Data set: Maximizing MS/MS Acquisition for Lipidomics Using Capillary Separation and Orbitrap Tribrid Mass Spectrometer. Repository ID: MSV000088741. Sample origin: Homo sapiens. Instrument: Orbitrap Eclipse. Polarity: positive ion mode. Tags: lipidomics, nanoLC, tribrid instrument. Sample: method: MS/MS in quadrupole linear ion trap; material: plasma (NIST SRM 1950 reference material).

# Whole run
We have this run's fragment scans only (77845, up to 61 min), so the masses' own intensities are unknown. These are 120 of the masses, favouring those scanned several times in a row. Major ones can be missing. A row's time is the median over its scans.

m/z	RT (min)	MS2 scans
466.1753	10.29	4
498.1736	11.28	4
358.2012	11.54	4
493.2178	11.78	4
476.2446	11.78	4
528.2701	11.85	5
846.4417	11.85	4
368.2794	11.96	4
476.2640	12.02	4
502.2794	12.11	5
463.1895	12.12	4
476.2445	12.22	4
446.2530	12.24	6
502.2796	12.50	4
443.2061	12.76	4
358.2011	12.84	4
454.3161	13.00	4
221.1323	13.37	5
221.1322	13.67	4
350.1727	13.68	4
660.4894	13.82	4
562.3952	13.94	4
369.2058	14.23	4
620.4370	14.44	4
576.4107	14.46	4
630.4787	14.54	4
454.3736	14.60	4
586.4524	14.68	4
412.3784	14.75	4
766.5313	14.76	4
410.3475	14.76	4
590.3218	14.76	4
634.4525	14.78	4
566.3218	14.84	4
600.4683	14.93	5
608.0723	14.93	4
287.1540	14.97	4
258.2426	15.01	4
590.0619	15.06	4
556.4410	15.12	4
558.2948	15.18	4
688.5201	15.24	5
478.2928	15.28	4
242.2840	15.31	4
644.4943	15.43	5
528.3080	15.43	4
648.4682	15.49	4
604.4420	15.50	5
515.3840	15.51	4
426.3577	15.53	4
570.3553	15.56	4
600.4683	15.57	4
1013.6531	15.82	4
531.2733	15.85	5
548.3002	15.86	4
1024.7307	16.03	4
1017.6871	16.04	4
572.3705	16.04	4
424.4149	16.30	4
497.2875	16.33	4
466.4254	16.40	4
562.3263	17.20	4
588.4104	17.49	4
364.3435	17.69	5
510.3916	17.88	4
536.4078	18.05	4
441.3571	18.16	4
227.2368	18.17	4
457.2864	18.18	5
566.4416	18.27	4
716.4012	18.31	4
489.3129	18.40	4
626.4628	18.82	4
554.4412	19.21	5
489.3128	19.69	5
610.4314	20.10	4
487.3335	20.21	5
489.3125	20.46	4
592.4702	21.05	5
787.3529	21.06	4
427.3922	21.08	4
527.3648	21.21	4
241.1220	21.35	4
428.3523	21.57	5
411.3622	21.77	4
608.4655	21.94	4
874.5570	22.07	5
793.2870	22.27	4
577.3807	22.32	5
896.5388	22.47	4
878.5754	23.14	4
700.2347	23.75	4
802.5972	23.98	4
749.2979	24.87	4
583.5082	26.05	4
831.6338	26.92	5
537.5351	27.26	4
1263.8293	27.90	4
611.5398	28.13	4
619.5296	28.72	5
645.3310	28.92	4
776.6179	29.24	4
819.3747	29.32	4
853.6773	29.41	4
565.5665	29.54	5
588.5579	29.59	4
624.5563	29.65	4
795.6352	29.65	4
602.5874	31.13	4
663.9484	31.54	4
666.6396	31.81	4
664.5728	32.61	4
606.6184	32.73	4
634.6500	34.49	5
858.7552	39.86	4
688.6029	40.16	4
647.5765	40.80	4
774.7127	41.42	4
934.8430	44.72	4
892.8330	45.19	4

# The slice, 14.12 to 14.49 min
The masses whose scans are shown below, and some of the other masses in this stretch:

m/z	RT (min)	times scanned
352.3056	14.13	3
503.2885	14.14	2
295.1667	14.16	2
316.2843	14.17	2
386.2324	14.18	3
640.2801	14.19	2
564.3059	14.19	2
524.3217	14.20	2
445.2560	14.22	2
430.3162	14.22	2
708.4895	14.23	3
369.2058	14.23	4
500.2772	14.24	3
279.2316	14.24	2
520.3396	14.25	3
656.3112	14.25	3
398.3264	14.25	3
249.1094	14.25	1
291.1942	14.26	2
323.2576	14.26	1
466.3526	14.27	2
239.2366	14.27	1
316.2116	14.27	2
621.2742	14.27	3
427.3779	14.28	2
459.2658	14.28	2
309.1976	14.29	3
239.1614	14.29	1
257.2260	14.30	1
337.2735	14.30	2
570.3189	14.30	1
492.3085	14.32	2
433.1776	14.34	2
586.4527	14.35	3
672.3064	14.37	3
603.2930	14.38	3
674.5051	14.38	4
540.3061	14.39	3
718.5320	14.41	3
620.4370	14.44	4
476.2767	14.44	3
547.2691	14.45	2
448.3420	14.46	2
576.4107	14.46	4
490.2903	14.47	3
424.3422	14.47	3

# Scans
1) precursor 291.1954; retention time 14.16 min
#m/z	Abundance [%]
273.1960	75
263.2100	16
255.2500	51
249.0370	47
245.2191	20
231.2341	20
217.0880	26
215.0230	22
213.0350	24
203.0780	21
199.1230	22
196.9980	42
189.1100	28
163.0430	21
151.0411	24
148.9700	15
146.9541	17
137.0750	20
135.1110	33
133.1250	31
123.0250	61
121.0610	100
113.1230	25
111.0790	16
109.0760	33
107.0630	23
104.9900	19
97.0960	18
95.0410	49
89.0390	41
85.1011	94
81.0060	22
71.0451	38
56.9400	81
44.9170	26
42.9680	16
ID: Best ion formula, uncertain: C18H27O3+. Much of the strong signal is not assigned to this ion.

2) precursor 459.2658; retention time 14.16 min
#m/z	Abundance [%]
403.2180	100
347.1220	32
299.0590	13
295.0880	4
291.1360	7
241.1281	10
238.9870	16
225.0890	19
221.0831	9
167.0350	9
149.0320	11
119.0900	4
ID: Reads as siloxane background ion. A better scan would help confirm this.

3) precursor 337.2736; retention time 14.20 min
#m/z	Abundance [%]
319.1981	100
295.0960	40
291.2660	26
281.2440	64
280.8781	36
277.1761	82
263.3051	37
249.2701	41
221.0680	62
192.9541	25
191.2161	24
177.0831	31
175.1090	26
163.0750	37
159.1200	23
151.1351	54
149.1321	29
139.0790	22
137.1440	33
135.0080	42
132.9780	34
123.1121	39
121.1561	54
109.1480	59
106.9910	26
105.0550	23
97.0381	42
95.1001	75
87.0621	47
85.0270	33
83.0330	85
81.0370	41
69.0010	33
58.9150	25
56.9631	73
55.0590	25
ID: Best ion formula, uncertain: C21H37O3+.

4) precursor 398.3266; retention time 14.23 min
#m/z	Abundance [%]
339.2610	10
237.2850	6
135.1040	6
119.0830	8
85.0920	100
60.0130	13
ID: Composition C23H44NO4+; not identified further. A better scan would help confirm this. Much of the strong signal is not assigned to this ion.

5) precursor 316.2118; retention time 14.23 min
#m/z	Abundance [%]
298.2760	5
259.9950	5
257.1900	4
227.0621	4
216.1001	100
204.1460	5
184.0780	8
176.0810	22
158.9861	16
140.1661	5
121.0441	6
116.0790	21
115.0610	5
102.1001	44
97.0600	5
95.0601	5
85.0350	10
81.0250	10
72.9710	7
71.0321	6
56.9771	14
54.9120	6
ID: Best ion formula, uncertain: C16H30NO5+. A better scan would help confirm this.

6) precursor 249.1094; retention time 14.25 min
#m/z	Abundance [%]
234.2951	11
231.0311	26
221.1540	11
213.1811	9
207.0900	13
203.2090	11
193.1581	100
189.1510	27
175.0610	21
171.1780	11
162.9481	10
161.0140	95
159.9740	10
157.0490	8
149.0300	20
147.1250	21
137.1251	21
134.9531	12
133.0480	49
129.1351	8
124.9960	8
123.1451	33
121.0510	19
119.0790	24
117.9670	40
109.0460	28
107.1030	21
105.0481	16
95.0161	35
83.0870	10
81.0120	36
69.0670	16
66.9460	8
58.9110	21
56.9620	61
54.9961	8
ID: Best ion formula, uncertain: C12H18NaO4+. Another ion of the same compound would help confirm this. Much of the strong signal is not assigned to this ion.

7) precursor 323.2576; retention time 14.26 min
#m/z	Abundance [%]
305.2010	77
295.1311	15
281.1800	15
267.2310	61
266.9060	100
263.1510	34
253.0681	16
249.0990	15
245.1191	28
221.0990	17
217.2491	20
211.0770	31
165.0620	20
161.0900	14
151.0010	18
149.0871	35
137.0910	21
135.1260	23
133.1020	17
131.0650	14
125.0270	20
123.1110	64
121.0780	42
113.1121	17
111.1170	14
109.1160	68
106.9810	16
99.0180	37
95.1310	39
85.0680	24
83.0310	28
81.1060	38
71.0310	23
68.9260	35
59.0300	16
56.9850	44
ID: Unassigned.

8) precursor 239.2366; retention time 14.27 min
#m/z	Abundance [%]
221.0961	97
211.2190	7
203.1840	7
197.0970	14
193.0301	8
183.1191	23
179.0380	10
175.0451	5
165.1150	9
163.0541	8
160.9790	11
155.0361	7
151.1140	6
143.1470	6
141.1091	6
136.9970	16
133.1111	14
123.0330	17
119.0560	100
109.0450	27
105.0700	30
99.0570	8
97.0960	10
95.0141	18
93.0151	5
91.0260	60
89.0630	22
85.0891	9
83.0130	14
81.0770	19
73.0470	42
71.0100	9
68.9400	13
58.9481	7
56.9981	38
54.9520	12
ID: Unknown.

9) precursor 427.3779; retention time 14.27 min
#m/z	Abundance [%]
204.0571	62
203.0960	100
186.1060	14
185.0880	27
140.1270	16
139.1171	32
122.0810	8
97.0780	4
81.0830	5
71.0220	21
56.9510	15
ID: Composition C26H51O4+; not identified further. A better scan would help confirm this. Much of the strong signal is not assigned to this ion.

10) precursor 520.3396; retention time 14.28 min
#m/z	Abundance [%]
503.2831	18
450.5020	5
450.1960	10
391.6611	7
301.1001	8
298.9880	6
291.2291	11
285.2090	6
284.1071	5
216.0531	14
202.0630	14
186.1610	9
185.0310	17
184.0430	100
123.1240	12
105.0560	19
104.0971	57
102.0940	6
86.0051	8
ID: Best ion formula, uncertain: C26H51NO7P+.
Annotated peaks:
  105.0560 C7H7N+•
  202.0630 C8H13NO3P+
  216.0531 C9H13O4P+•

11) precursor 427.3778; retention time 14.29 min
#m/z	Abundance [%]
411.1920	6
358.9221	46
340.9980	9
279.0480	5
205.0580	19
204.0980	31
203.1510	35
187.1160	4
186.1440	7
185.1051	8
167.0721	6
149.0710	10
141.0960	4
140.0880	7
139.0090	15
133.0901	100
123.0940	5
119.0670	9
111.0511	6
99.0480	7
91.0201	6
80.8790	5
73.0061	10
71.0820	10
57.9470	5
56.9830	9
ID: Composition C26H51O4+; not identified further. A better scan would help confirm this. Much of the strong signal is not assigned to this ion.

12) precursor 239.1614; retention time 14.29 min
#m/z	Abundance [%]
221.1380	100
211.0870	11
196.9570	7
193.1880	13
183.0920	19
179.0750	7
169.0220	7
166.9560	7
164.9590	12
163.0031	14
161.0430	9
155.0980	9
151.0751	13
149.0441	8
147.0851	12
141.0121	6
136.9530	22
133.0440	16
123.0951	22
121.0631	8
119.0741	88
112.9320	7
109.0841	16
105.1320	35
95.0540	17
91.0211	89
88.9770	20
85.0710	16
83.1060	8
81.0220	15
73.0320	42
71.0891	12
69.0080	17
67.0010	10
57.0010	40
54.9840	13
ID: No confident match or formula.

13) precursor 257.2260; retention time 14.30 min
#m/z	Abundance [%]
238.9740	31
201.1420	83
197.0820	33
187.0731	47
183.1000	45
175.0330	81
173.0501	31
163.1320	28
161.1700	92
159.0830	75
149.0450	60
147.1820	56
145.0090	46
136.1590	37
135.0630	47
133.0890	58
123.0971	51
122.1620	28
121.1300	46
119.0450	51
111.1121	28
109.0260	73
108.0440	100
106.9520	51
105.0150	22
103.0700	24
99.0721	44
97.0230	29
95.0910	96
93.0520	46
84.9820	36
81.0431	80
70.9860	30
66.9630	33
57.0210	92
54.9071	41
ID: No annotation.

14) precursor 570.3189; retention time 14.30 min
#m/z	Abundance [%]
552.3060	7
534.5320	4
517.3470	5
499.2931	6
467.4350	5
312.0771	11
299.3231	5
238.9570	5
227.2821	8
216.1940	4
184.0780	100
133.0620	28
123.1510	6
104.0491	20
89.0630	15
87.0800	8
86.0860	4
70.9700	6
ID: Best ion formula, uncertain: C29H49NO8P+.

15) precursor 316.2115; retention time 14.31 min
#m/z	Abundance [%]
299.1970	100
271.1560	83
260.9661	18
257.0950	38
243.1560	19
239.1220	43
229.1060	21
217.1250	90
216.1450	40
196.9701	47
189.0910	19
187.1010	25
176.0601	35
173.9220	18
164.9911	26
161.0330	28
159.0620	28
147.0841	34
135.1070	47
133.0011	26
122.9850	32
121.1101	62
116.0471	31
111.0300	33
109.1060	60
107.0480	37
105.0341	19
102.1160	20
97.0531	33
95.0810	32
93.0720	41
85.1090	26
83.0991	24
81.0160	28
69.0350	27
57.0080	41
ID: Best ion formula, uncertain: C16H30NO5+. A better scan would help confirm this. Much of the strong signal is not assigned to this ion.

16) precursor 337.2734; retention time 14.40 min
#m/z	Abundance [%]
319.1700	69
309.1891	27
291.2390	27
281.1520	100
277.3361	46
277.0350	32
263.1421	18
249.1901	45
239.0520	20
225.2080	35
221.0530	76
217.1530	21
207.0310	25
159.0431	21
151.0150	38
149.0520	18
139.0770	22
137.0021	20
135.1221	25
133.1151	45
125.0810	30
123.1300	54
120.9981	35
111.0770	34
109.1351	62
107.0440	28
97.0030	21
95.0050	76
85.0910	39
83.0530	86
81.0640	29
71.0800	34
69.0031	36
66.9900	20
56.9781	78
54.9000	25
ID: Best ion formula, uncertain: C21H37O3+. A better scan would help confirm this.

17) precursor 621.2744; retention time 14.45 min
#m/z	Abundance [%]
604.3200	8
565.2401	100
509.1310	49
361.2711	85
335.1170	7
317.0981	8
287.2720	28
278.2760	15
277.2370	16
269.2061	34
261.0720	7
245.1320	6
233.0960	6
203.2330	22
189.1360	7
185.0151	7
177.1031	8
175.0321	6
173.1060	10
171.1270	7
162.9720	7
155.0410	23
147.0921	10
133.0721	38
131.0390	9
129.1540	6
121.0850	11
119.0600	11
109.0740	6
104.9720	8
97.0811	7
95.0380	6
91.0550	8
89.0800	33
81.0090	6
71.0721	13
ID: Unknown.

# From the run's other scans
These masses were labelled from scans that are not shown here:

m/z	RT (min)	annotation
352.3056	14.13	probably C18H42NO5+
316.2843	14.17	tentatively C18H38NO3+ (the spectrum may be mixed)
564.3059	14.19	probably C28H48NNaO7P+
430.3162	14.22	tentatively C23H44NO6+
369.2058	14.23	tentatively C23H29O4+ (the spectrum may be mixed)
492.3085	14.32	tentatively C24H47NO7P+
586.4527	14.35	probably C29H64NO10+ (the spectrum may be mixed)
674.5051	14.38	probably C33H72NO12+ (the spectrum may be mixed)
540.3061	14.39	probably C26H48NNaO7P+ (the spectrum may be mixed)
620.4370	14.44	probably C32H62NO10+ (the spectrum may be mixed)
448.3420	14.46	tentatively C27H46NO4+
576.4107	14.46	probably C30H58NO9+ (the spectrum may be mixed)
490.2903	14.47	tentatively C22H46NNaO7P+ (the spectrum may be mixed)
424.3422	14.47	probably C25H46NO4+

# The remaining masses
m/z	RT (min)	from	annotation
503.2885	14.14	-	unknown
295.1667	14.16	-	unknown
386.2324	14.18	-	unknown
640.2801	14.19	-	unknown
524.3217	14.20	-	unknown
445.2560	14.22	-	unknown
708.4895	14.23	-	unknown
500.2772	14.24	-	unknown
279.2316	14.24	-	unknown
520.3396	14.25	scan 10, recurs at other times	tentatively C26H51NO7P+ (perhaps background, or a peak's tail)
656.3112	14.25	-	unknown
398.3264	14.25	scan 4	probably C23H44NO4+ (the spectrum may be mixed)
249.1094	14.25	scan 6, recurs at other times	tentatively C12H18NaO4+ (the spectrum may be mixed) (perhaps background, or a peak's tail)
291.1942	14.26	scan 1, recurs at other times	tentatively C18H27O3+ (the spectrum may be mixed) (perhaps background, or a peak's tail)
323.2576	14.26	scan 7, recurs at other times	unknown (perhaps background, or a peak's tail)
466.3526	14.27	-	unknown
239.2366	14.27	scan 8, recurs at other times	unknown (perhaps background, or a peak's tail)
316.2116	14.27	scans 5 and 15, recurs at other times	tentatively C16H30NO5+ (perhaps background, or a peak's tail)
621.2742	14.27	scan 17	unknown
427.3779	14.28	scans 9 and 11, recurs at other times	probably C26H51O4+ (the spectrum may be mixed) (perhaps background, or a peak's tail)
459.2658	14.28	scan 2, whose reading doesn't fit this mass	unknown
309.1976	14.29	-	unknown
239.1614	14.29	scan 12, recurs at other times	unknown (perhaps background, or a peak's tail)
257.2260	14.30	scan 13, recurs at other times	unknown (perhaps background, or a peak's tail)
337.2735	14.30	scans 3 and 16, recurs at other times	tentatively C21H37O3+ (perhaps background, or a peak's tail)
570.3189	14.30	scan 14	tentatively C29H49NO8P+
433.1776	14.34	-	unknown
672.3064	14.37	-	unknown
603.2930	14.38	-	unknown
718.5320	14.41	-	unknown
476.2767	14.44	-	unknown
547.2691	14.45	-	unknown